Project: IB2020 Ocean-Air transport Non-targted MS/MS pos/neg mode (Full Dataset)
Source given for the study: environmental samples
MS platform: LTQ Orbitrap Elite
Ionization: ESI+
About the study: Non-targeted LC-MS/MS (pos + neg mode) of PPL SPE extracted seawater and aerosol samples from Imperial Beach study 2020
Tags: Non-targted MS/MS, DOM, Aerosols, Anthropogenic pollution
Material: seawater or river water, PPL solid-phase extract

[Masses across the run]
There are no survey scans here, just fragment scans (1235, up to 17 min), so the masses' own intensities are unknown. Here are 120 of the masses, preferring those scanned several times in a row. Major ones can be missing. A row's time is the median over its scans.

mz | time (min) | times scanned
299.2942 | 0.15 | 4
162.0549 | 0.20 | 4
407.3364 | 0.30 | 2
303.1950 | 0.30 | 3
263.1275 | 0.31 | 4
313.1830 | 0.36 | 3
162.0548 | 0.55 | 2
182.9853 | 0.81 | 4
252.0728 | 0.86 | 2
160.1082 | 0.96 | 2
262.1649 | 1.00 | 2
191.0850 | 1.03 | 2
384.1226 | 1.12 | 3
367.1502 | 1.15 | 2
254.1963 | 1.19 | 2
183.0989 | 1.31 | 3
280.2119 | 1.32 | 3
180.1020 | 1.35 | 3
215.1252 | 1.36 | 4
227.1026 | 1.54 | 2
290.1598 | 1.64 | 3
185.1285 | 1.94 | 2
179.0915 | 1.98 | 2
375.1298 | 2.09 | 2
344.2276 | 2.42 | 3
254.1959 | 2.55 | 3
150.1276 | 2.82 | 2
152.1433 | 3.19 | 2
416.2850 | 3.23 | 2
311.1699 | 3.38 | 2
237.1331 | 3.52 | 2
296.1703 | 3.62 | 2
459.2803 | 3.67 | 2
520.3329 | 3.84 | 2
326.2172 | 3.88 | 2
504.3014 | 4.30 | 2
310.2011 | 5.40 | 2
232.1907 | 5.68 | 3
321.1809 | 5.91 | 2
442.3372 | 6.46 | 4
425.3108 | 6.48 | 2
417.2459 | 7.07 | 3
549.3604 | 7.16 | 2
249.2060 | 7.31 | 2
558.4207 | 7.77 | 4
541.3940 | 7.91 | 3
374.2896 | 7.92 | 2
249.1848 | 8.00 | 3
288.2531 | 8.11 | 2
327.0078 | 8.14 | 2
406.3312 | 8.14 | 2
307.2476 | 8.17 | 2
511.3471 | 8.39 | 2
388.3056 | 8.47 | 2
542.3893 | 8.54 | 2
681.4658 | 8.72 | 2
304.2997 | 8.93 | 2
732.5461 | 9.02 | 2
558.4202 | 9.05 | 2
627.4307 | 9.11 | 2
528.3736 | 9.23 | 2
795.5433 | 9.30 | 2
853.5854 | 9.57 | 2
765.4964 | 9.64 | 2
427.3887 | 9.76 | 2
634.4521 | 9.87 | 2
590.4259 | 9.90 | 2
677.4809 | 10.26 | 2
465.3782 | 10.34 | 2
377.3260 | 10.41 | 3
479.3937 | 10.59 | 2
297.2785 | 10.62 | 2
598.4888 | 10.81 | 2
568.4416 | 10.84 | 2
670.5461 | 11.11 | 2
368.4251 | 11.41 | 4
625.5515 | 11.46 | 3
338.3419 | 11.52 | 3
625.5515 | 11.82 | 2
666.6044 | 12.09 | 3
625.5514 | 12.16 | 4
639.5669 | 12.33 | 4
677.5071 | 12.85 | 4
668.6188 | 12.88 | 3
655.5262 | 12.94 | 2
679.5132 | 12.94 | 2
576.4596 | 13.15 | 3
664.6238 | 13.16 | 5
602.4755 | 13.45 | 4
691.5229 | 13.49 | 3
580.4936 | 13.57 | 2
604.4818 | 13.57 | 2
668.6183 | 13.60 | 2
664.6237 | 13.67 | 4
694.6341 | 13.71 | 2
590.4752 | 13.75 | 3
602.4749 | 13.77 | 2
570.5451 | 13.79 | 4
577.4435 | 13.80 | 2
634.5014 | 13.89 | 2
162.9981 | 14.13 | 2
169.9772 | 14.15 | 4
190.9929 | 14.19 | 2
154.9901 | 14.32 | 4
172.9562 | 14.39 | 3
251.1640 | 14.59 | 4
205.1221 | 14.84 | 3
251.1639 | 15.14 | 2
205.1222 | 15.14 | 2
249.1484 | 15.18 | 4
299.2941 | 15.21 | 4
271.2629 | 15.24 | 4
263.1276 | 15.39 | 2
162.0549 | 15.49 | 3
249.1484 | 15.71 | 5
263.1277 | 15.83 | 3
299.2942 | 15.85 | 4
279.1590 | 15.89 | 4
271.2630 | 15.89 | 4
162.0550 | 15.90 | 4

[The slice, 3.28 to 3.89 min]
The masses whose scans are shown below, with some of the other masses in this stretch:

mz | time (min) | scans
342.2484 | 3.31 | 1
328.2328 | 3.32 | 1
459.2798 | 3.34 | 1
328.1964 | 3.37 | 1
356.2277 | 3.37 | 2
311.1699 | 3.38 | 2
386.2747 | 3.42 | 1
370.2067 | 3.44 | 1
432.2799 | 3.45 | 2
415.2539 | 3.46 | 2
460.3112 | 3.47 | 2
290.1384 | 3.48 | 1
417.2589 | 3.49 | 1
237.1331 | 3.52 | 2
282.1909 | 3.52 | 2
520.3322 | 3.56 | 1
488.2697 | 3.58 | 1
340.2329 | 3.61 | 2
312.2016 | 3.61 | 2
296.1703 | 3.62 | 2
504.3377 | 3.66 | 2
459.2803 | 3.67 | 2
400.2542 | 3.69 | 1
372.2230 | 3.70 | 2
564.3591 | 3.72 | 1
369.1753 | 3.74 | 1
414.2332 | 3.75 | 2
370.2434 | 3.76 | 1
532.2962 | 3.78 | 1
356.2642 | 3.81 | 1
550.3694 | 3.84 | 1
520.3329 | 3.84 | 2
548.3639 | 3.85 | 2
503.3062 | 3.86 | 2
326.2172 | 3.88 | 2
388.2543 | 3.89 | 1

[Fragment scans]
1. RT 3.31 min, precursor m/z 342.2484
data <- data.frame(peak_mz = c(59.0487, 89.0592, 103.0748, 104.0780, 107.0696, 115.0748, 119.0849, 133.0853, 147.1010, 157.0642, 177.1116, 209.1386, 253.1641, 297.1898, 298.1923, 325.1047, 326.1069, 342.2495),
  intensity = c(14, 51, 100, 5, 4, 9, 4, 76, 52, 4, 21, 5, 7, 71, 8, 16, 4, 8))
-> Ion C15H36NO7+, likely [M+NH4]+ of C15H32O7; structure open. A better scan would help confirm this. (p = 0.73).
Peak formulas, by exact mass: m/z 59.0487 C3H7O+; m/z 89.0592 C4H9O2+; m/z 103.0748 C5H11O2+; m/z 115.0748 C6H11O2+; m/z 133.0853 C6H13O3+; m/z 147.1010 C7H15O3+; m/z 177.1116 C8H17O4+; m/z 253.1641 C11H25O6+ (C4H11NO lost); m/z 297.1898 C13H29O7+ (C2H7N lost); m/z 342.2495 precursor

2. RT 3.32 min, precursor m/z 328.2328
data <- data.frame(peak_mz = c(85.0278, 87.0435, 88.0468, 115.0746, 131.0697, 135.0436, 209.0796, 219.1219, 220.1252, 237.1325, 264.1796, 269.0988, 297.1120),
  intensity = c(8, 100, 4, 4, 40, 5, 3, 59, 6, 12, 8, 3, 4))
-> Tentatively CCOCCOCCOCCOCCOCCOCCO (C14H30O7, [M+NH4]+). (p = 0.57). Class: Organooxygen compounds. A better scan would help confirm this.
Possible structures for C14H30O7 [M+NH4]+ (probability): 57% CCOCCOCCOCCOCCOCCOCCO; 43% other
Peak formulas, by exact mass: m/z 85.0278 C4H5O2+; m/z 87.0435 C4H7O2+; m/z 115.0746 C6H11O2+; m/z 131.0697 C6H11O3+; m/z 135.0436 C8H7O2+; m/z 264.1796 C12H26NO5+

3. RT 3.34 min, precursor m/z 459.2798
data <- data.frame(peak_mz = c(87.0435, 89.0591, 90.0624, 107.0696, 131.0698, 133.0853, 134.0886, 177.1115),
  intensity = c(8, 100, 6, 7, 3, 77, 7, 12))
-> Likely decaethylene glycol, OCCOCCOCCOCCOCCOCCOCCOCCOCCOCCO (C20H42O11, [M+H]+). (p = 0.71). Class: Organooxygen compounds.
Possible structures for C20H42O11 [M+H]+ (probability): 71% decaethylene glycol, OCCOCCOCCOCCOCCOCCOCCOCCOCCOCCO; 29% other
Peak formulas, by exact mass: m/z 87.0435 C4H7O2+; m/z 89.0591 C4H9O2+ (*CCOCCO); m/z 107.0696 C4H11O3+ (*OCCOCCO); m/z 133.0853 C6H13O3+ (*CCOCCOCCO); m/z 177.1115 C8H17O4+ (*CCOCCOCCOCCO)

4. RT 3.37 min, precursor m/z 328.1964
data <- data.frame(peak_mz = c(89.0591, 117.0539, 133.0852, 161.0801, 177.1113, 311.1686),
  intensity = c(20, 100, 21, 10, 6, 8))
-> Likely COC(=O)COCCOCCOCCOCCOCCO (C13H26O8, [M+NH4]+). (p = 0.73). Class: Carboxylic acids and derivatives.
Possible structures for C13H26O8 [M+NH4]+ (probability): 73% COC(=O)COCCOCCOCCOCCOCCO; 27% other
Peak formulas, by exact mass: m/z 89.0591 C4H9O2+ (*CCOCCO); m/z 117.0539 C5H9O3+; m/z 133.0852 C6H13O3+ (*CCOCCOCCO); m/z 161.0801 C7H13O4+; m/z 177.1113 C8H17O4+ (*CCOCCOCCOCCO); m/z 311.1686 C13H27O8+ (NH3 lost)

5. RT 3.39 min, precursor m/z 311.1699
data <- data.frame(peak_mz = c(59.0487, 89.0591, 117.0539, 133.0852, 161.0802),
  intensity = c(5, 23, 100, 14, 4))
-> Comes out with scan 4, and the two masses fit one molecule, C13H26O8, as [M+NH4]+ there and [M+H]+ here. That would make the ion C13H27O8+.
Peak formulas, by exact mass: m/z 59.0487 C3H7O+; m/z 89.0591 C4H9O2+; m/z 117.0539 C5H9O3+; m/z 133.0852 C6H13O3+; m/z 161.0802 C7H13O4+

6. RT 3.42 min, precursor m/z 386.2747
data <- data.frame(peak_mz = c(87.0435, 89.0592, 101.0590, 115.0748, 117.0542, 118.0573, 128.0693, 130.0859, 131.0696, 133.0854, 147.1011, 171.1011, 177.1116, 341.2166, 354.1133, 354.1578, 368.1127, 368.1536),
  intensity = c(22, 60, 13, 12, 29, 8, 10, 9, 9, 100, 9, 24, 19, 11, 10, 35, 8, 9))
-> Tentative composition C17H40NO8+. (p = 0.58).
Peak formulas, by exact mass: m/z 87.0435 C4H7O2+; m/z 89.0592 C4H9O2+; m/z 101.0590 C5H9O2+; m/z 115.0748 C6H11O2+; m/z 117.0542 C5H9O3+; m/z 131.0696 C6H11O3+; m/z 133.0854 C6H13O3+; m/z 147.1011 C7H15O3+; m/z 171.1011 C9H15O3+; m/z 177.1116 C8H17O4+

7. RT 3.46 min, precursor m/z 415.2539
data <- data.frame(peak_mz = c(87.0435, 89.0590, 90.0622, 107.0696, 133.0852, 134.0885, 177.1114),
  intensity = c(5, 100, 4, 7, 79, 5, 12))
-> C18H38O10, [M+H]+: Nonaethylene glycol or an isomer (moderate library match). OCCOCCOCCOCCOCCOCCOCCOCCOCCO.
Peak formulas, by exact mass: m/z 87.0435 C4H7O2+; m/z 89.0590 C4H9O2+; m/z 107.0696 C4H11O3+; m/z 133.0852 C6H13O3+; m/z 177.1114 C8H17O4+

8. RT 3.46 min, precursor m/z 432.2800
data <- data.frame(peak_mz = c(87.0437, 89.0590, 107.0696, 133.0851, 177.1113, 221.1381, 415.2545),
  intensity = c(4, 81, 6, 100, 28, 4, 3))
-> Likely Nonaethylene glycol, OCCOCCOCCOCCOCCOCCOCCOCCOCCO (C18H38O10, [M+NH4]+). (p = 0.88). Class: Organooxygen compounds.
Possible structures for C18H38O10 [M+NH4]+ (probability): 88% Nonaethylene glycol, OCCOCCOCCOCCOCCOCCOCCOCCOCCO; 12% other
Peak formulas, by exact mass: m/z 89.0590 C4H9O2+ (*CCOCCO); m/z 107.0696 C4H11O3+ (*OCCOCCO); m/z 133.0851 C6H13O3+ (*CCOCCOCCO); m/z 177.1113 C8H17O4+ (*CCOCCOCCOCCO)

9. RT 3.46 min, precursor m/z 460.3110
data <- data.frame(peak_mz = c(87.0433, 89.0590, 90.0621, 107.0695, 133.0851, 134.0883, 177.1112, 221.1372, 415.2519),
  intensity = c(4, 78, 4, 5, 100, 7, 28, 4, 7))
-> Tentatively PEG-10EO, CCOCCOCCOCCOCCOCCOCCOCCOCCOCCO (C20H42O10, [M+NH4]+). (p = 0.55). Class: Organooxygen compounds.
Possible structures for C20H42O10 [M+NH4]+ (probability): 55% PEG-10EO, CCOCCOCCOCCOCCOCCOCCOCCOCCOCCO; 45% other
Peak formulas, by exact mass: m/z 87.0433 C4H7O2+; m/z 89.0590 C4H9O2+; m/z 107.0695 C4H11O3+; m/z 133.0851 C6H13O3+; m/z 177.1112 C8H17O4+; m/z 415.2519 C18H39O10+ (C2H7N lost)

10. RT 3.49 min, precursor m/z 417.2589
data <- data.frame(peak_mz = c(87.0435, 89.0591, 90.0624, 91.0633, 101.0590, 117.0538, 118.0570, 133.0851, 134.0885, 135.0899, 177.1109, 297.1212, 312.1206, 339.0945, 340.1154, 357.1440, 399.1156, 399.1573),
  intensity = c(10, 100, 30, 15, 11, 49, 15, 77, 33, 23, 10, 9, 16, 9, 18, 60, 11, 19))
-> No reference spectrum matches. No confident formula. Low-mass fragments fit 133.0851 C6H13O3+, 117.0538 C5H9O3+, 101.0590 C5H9O2+, 89.0591 C4H9O2+, 87.0435 C4H7O2+. Commonly read as 133.0851 (polyethylene glycol unit), 89.0591 (polyethylene glycol unit), though other structures fit.

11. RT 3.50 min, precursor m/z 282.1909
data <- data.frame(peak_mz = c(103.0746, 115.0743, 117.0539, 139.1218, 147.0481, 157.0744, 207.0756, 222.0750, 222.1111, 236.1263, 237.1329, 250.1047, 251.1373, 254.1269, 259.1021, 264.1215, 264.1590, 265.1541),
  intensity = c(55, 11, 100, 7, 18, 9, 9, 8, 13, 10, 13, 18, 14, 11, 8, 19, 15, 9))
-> Ion C12H28NO6+, likely [M+NH4]+ of C12H24O6; structure open. (p = 0.92).
Possible structures for C12H24O6 [M+NH4]+ (probability): 13% ethyl 3-[2-[2-(2-methoxyethoxy)ethoxy]ethoxy]propanoate, CCOC(=O)CCOCCOCCOCCOC; 3% 18-Crown-6, C1COCCOCCOCCOCCOCCO1; 84% other
Peak formulas, by exact mass: m/z 103.0746 C5H11O2+; m/z 115.0743 C6H11O2+; m/z 117.0539 C5H9O3+; m/z 237.1329 C10H21O6+ (C2H7N lost)

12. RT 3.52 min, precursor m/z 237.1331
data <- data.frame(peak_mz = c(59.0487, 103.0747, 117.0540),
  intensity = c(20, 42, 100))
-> Ion C10H21O6+, likely [M+H]+ of C10H20O6; structure open. (p = 0.99). Class: Carboxylic acids and derivatives.
Possible structures for C10H20O6 [M+H]+ (probability): 39% methyl 2-[2-[2-(2-methoxyethoxy)ethoxy]ethoxy]acetate, COCCOCCOCCOCC(=O)OC; 24% 2-[2-(2-methoxyethoxy)ethoxy]ethyl 2-methoxyacetate, COCCOCCOCCOC(=O)COC; 37% other
Peak formulas, by exact mass: m/z 59.0487 C3H7O+; m/z 103.0747 C5H11O2+; m/z 117.0540 C5H9O3+

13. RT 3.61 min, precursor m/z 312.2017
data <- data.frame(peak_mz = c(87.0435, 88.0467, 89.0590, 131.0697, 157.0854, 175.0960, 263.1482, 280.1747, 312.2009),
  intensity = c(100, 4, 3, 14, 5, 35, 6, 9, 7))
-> Ion C13H30NO7+, likely [M+NH4]+ of C13H26O7; structure open. (p = 0.99). Class: Organooxygen compounds.
Possible structures for C13H26O7 [M+NH4]+ (probability): 18% COCCOCCOCCOCCOCCOC(C)=O; 7% 2-methoxy-1,4,7,10,13,16-hexaoxacyclooctadecane, COC1COCCOCCOCCOCCOCCO1; 3% COCCOCCOCCOCCOCCOCC=O; 72% other
Peak formulas, by exact mass: m/z 87.0435 C4H7O2+; m/z 131.0697 C6H11O3+; m/z 157.0854 C8H13O3+; m/z 263.1482 C12H23O6+; m/z 280.1747 C12H26NO6+ (CH4O lost); m/z 312.2009 precursor

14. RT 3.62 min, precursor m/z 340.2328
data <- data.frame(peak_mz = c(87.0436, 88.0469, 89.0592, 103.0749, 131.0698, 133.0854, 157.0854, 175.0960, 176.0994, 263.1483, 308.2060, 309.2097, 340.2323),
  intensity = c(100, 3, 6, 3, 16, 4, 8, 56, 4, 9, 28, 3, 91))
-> Tentative composition C15H34NO7+. A better scan would help confirm this. (p = 0.75).
Peak formulas, by exact mass: m/z 87.0436 C4H7O2+; m/z 89.0592 C4H9O2+; m/z 131.0698 C6H11O3+; m/z 157.0854 C8H13O3+; m/z 175.0960 C8H15O4+; m/z 263.1483 C12H23O6+; m/z 308.2060 C14H30NO6+ (CH4O lost); m/z 340.2323 precursor

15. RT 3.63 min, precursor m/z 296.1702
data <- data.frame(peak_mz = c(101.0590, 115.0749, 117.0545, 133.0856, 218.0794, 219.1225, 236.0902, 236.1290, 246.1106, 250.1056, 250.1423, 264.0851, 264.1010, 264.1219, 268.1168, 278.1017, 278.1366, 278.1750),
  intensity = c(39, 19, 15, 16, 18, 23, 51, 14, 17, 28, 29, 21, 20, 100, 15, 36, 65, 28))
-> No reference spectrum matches. No confident formula. Low-mass fragments fit 133.0856 C6H13O3+, 117.0545 C5H9O3+, 115.0749 C6H11O2+, 101.0590 C5H9O2+. Commonly read as 133.0856 (polyethylene glycol unit), though other structures fit.

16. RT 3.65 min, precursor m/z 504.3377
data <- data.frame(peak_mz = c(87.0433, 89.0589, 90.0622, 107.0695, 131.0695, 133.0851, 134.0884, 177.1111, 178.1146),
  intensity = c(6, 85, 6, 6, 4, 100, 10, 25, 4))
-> Tentatively CCOCCOCCOCCOCCOCCOCCOCCOCCOCCOCCO (C22H46O11, [M+NH4]+). (p = 0.63).
Possible structures for C22H46O11 [M+NH4]+ (probability): 63% CCOCCOCCOCCOCCOCCOCCOCCOCCOCCOCCO; 3% OCCOCCOCCOCCOCCCCOCCOCCOCCOCCOCCO; 34% other
Peak formulas, by exact mass: m/z 87.0433 C4H7O2+; m/z 89.0589 C4H9O2+; m/z 107.0695 C4H11O3+; m/z 131.0695 C6H11O3+; m/z 133.0851 C6H13O3+; m/z 177.1111 C8H17O4+

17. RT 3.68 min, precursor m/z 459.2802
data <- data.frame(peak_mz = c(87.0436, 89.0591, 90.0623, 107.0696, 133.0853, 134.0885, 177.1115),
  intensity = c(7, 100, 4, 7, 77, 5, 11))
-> Likely decaethylene glycol, OCCOCCOCCOCCOCCOCCOCCOCCOCCOCCO (C20H42O11, [M+H]+). (p = 0.72). Class: Organooxygen compounds.
Possible structures for C20H42O11 [M+H]+ (probability): 72% decaethylene glycol, OCCOCCOCCOCCOCCOCCOCCOCCOCCOCCO; 28% other
Peak formulas, by exact mass: m/z 87.0436 C4H7O2+; m/z 89.0591 C4H9O2+ (*CCOCCO); m/z 107.0696 C4H11O3+ (*OCCOCCO); m/z 133.0853 C6H13O3+ (*CCOCCOCCO); m/z 177.1115 C8H17O4+ (*CCOCCOCCOCCO)

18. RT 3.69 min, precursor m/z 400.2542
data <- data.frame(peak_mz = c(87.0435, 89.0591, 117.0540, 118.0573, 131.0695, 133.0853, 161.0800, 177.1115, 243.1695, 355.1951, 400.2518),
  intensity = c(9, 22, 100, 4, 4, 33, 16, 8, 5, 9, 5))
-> Ion C17H38NO9+, likely [M+NH4]+ of C17H34O9; structure open. (p = 0.87). Class: Carboxylic acids and derivatives.
Possible structures for C17H34O9 [M+NH4]+ (probability): 50% CCOCCOCCOCCOCCOCCOCCOCC(=O)OC; 14% CCOC(=O)CCOCCOCCOCCOCCOCCOCCO; 36% other
Peak formulas, by exact mass: m/z 87.0435 C4H7O2+; m/z 89.0591 C4H9O2+; m/z 117.0540 C5H9O3+; m/z 133.0853 C6H13O3+; m/z 161.0800 C7H13O4+; m/z 177.1115 C8H17O4+; m/z 355.1951 C15H31O9+ (C2H7N lost); m/z 400.2518 precursor

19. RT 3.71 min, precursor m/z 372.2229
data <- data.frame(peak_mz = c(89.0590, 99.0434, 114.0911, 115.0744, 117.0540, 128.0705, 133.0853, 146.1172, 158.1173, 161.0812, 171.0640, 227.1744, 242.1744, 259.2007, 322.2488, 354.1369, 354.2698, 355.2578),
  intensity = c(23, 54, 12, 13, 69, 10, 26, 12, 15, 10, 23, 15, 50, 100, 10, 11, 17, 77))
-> Composition C15H34NO9+; not identified further. (p = 0.98). Class: Carboxylic acids and derivatives. A better scan would help confirm this.
Peak formulas, by exact mass: m/z 89.0590 C4H9O2+; m/z 99.0434 C5H7O2+; m/z 115.0744 C6H11O2+; m/z 117.0540 C5H9O3+; m/z 133.0853 C6H13O3+; m/z 158.1173 C8H16NO2+; m/z 171.0640 C8H11O4+; m/z 242.1744 C13H24NO3+

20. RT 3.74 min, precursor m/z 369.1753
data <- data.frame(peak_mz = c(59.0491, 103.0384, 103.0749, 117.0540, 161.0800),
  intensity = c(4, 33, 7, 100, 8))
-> Tentatively COC(=O)COCCOCCOCCOCCOCCOCC(=O)O (C15H28O10, [M+H]+). (p = 0.63). Class: Carboxylic acids and derivatives.
Possible structures for C15H28O10 [M+H]+ (probability): 63% COC(=O)COCCOCCOCCOCCOCCOCC(=O)O; 37% other
Peak formulas, by exact mass: m/z 103.0384 C4H7O3+; m/z 103.0749 C5H11O2+; m/z 117.0540 C5H9O3+; m/z 161.0800 C7H13O4+

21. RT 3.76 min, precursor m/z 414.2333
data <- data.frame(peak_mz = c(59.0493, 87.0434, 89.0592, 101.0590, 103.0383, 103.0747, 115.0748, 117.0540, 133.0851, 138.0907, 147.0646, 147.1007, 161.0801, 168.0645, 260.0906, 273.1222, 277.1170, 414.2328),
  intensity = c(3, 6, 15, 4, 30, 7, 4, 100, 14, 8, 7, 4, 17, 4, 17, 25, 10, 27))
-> Ion C17H36NO10+, likely [M+NH4]+ of C17H32O10; structure open. (p = 0.92). Class: Carboxylic acids and derivatives.
Possible structures for C17H32O10 [M+NH4]+ (probability): 19% COC(=O)CCOCCOCCOCCOCCOCCOCC(=O)OC; 9% COC(=O)CCOCCOCCOCCOCCOCCOCCC(=O)O; 8% CCOC(=O)COCCOCCOCCOCCOCCOCC(=O)OC (in silico); 64% other
Peak formulas, by exact mass: m/z 87.0434 C4H7O2+; m/z 89.0592 C4H9O2+; m/z 103.0383 C4H7O3+; m/z 103.0747 C5H11O2+; m/z 115.0748 C6H11O2+; m/z 117.0540 C5H9O3+; m/z 133.0851 C6H13O3+; m/z 147.0646 C6H11O4+; m/z 147.1007 C7H15O3+; m/z 161.0801 C7H13O4+; m/z 168.0645 C8H10NO3+; m/z 414.2328 precursor

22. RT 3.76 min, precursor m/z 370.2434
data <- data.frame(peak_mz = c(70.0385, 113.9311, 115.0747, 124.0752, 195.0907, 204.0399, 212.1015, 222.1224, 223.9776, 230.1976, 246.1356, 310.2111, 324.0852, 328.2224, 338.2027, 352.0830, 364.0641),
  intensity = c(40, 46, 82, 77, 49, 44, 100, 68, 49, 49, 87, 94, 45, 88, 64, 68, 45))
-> Tentative composition C16H36NO8+. This ion alone may not settle the call.

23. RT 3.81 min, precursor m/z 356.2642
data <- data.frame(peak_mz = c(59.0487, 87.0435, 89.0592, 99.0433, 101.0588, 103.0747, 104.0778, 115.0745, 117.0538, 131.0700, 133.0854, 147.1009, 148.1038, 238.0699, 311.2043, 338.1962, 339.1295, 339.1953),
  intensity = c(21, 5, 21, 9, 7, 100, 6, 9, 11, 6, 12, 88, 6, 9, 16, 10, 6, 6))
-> Ion C16H38NO7+, likely [M+NH4]+ of C16H34O7; structure open. (p = 0.84). Class: Organooxygen compounds.
Possible structures for C16H34O7 [M+NH4]+ (probability): 8% CCCOCCOCCOCCOCCOCCOCCOC; 6% COCCOCCOCCOCCOCCOCCOC(C)C; 86% other
Peak formulas, by exact mass: m/z 59.0487 C3H7O+; m/z 87.0435 C4H7O2+; m/z 89.0592 C4H9O2+; m/z 99.0433 C5H7O2+; m/z 101.0588 C5H9O2+; m/z 103.0747 C5H11O2+; m/z 115.0745 C6H11O2+; m/z 117.0538 C5H9O3+; m/z 131.0700 C6H11O3+; m/z 133.0854 C6H13O3+; m/z 147.1009 C7H15O3+; m/z 311.2043 C14H31O7+ (C2H7N lost)

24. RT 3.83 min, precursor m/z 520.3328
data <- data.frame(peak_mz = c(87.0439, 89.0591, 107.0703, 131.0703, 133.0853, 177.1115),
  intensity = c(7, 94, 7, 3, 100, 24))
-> [M+NH4]+ of undecaethylene glycol (C22H46O12); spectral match. OCCOCCOCCOCCOCCOCCOCCOCCOCCOCCOCCO. Class: Organic oxygen compounds > Organooxygen compounds.
Peak formulas, by exact mass: m/z 87.0439 C4H7O2+; m/z 89.0591 C4H9O2+ (*CCOCCO); m/z 131.0703 C6H11O3+; m/z 133.0853 C6H13O3+ (*CCOCCOCCO); m/z 177.1115 C8H17O4+ (*CCOCCOCCOCCO)

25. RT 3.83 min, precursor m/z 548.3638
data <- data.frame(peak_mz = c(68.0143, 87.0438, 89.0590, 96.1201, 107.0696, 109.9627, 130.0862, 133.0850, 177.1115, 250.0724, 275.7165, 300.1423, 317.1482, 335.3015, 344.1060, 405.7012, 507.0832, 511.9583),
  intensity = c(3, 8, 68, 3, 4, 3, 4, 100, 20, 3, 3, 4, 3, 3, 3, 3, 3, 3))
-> Ion C24H54NO12+, likely [M+NH4]+ of C24H50O12; structure open. (p = 0.92). Class: Organooxygen compounds.
Possible structures for C24H50O12 [M+NH4]+ (probability): 13% CCOCCOCCOCCOCCOCCOCCOCCOCCOCCOCCOCCO (in silico); 87% other
Peak formulas, by exact mass: m/z 87.0438 C4H7O2+; m/z 89.0590 C4H9O2+; m/z 107.0696 C4H11O3+; m/z 133.0850 C6H13O3+; m/z 177.1115 C8H17O4+

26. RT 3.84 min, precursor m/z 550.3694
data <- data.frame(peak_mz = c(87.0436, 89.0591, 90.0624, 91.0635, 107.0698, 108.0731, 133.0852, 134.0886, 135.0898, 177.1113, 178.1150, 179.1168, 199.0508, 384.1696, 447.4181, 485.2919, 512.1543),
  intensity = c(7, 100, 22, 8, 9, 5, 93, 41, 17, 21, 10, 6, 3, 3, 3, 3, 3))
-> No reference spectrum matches. No confident formula. Low-mass fragments fit 133.0852 C6H13O3+, 107.0698 C4H11O3+, 89.0591 C4H9O2+, 87.0436 C4H7O2+. Commonly read as 133.0852 (polyethylene glycol unit), 89.0591 (polyethylene glycol unit), though other structures fit.

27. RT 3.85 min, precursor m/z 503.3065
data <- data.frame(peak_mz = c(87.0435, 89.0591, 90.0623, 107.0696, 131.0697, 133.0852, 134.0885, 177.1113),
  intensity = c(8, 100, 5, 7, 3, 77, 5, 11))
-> Elutes with scan 24, and together they fit one molecule, C22H46O12, as [M+NH4]+ there and [M+H]+ here. undecaethylene glycol, C22H46O12, [M+H]+, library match (level 2). SMILES OCCOCCOCCOCCOCCOCCOCCOCCOCCOCCOCCO Stereochemistry is not determined. Belongs to Organic oxygen compounds > Organooxygen compounds.
Peak formulas, by exact mass: m/z 87.0435 C4H7O2+; m/z 89.0591 C4H9O2+ (*CCOCCO); m/z 107.0696 C4H11O3+ (*OCCOCCO); m/z 131.0697 C6H11O3+; m/z 133.0852 C6H13O3+ (*CCOCCOCCO); m/z 177.1113 C8H17O4+ (*CCOCCOCCOCCO)

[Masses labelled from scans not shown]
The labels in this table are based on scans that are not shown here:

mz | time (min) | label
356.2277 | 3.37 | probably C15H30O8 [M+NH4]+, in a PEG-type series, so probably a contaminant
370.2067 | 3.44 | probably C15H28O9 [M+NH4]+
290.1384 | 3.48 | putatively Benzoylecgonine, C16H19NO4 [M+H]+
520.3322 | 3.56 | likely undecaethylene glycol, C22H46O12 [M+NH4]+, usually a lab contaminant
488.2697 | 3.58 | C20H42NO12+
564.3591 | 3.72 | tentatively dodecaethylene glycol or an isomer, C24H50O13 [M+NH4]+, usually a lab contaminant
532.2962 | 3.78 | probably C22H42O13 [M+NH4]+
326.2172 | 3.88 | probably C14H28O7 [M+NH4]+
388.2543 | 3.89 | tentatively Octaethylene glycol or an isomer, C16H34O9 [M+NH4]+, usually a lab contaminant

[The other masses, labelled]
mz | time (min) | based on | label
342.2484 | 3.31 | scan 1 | probably C15H32O7 [M+NH4]+
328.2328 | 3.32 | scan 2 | tentatively CCOCCOCCOCCOCCOCCOCCO, C14H30O7 [M+NH4]+, usually a lab contaminant
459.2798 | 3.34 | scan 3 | likely decaethylene glycol, C20H42O11 [M+H]+, usually a lab contaminant
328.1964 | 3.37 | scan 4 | likely COC(=O)COCCOCCOCCOCCOCCO, C13H26O8 [M+NH4]+, usually a lab contaminant
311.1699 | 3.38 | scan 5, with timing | probably [M+H]+ of the molecule that gives 328.1964 (likely COC(=O)COCCOCCOCCOCCOCCO), usually a lab contaminant
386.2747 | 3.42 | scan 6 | tentatively C17H40NO8+
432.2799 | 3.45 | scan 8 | likely Nonaethylene glycol, C18H38O10 [M+NH4]+, usually a lab contaminant
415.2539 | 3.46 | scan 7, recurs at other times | tentatively Nonaethylene glycol or an isomer, C18H38O10 [M+H]+, usually a lab contaminant (perhaps background, or a peak's tail)
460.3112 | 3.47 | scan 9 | tentatively PEG-10EO, C20H42O10 [M+NH4]+, usually a lab contaminant
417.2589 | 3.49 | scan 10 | no label
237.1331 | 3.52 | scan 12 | probably C10H20O6 [M+H]+
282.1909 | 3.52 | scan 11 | probably C12H24O6 [M+NH4]+
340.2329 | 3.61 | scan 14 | tentatively C15H34NO7+
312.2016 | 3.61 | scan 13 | probably C13H26O7 [M+NH4]+, in a PEG-type series, so probably a contaminant
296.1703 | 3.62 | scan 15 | no label
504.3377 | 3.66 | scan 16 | tentatively CCOCCOCCOCCOCCOCCOCCOCCOCCOCCOCCO, C22H46O11 [M+NH4]+, usually a lab contaminant
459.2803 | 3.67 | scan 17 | likely decaethylene glycol, C20H42O11 [M+H]+, usually a lab contaminant
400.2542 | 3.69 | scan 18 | probably C17H34O9 [M+NH4]+, in a PEG-type series, so probably a contaminant
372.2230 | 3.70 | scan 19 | probably C15H34NO9+, in a PEG-type series, so probably a contaminant
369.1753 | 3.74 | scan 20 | tentatively COC(=O)COCCOCCOCCOCCOCCOCC(=O)O, C15H28O10 [M+H]+, usually a lab contaminant
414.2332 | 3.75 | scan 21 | probably C17H32O10 [M+NH4]+
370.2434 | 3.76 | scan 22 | tentatively C16H36NO8+
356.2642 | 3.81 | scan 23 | probably C16H34O7 [M+NH4]+
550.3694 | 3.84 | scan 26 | no label
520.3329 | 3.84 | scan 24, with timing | probably [M+NH4]+ of the molecule that gives 503.3062 (putatively undecaethylene glycol), usually a lab contaminant
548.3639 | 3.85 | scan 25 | probably C24H50O12 [M+NH4]+, in a PEG-type series, so probably a contaminant
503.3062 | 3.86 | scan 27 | putatively undecaethylene glycol, C22H46O12 [M+H]+, usually a lab contaminant

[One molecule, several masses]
- At 3.37 min, 2 masses probably come from one molecule, likely COC(=O)COCCOCCOCCOCCOCCO (C13H26O8), usually a lab contaminant: 328.1964 [M+NH4]+ and 311.1699 [M+H]+.
- At 3.86 min, 2 masses probably come from one molecule, putatively undecaethylene glycol (C22H46O12), usually a lab contaminant: 503.3062 [M+H]+ and 520.3329 [M+NH4]+.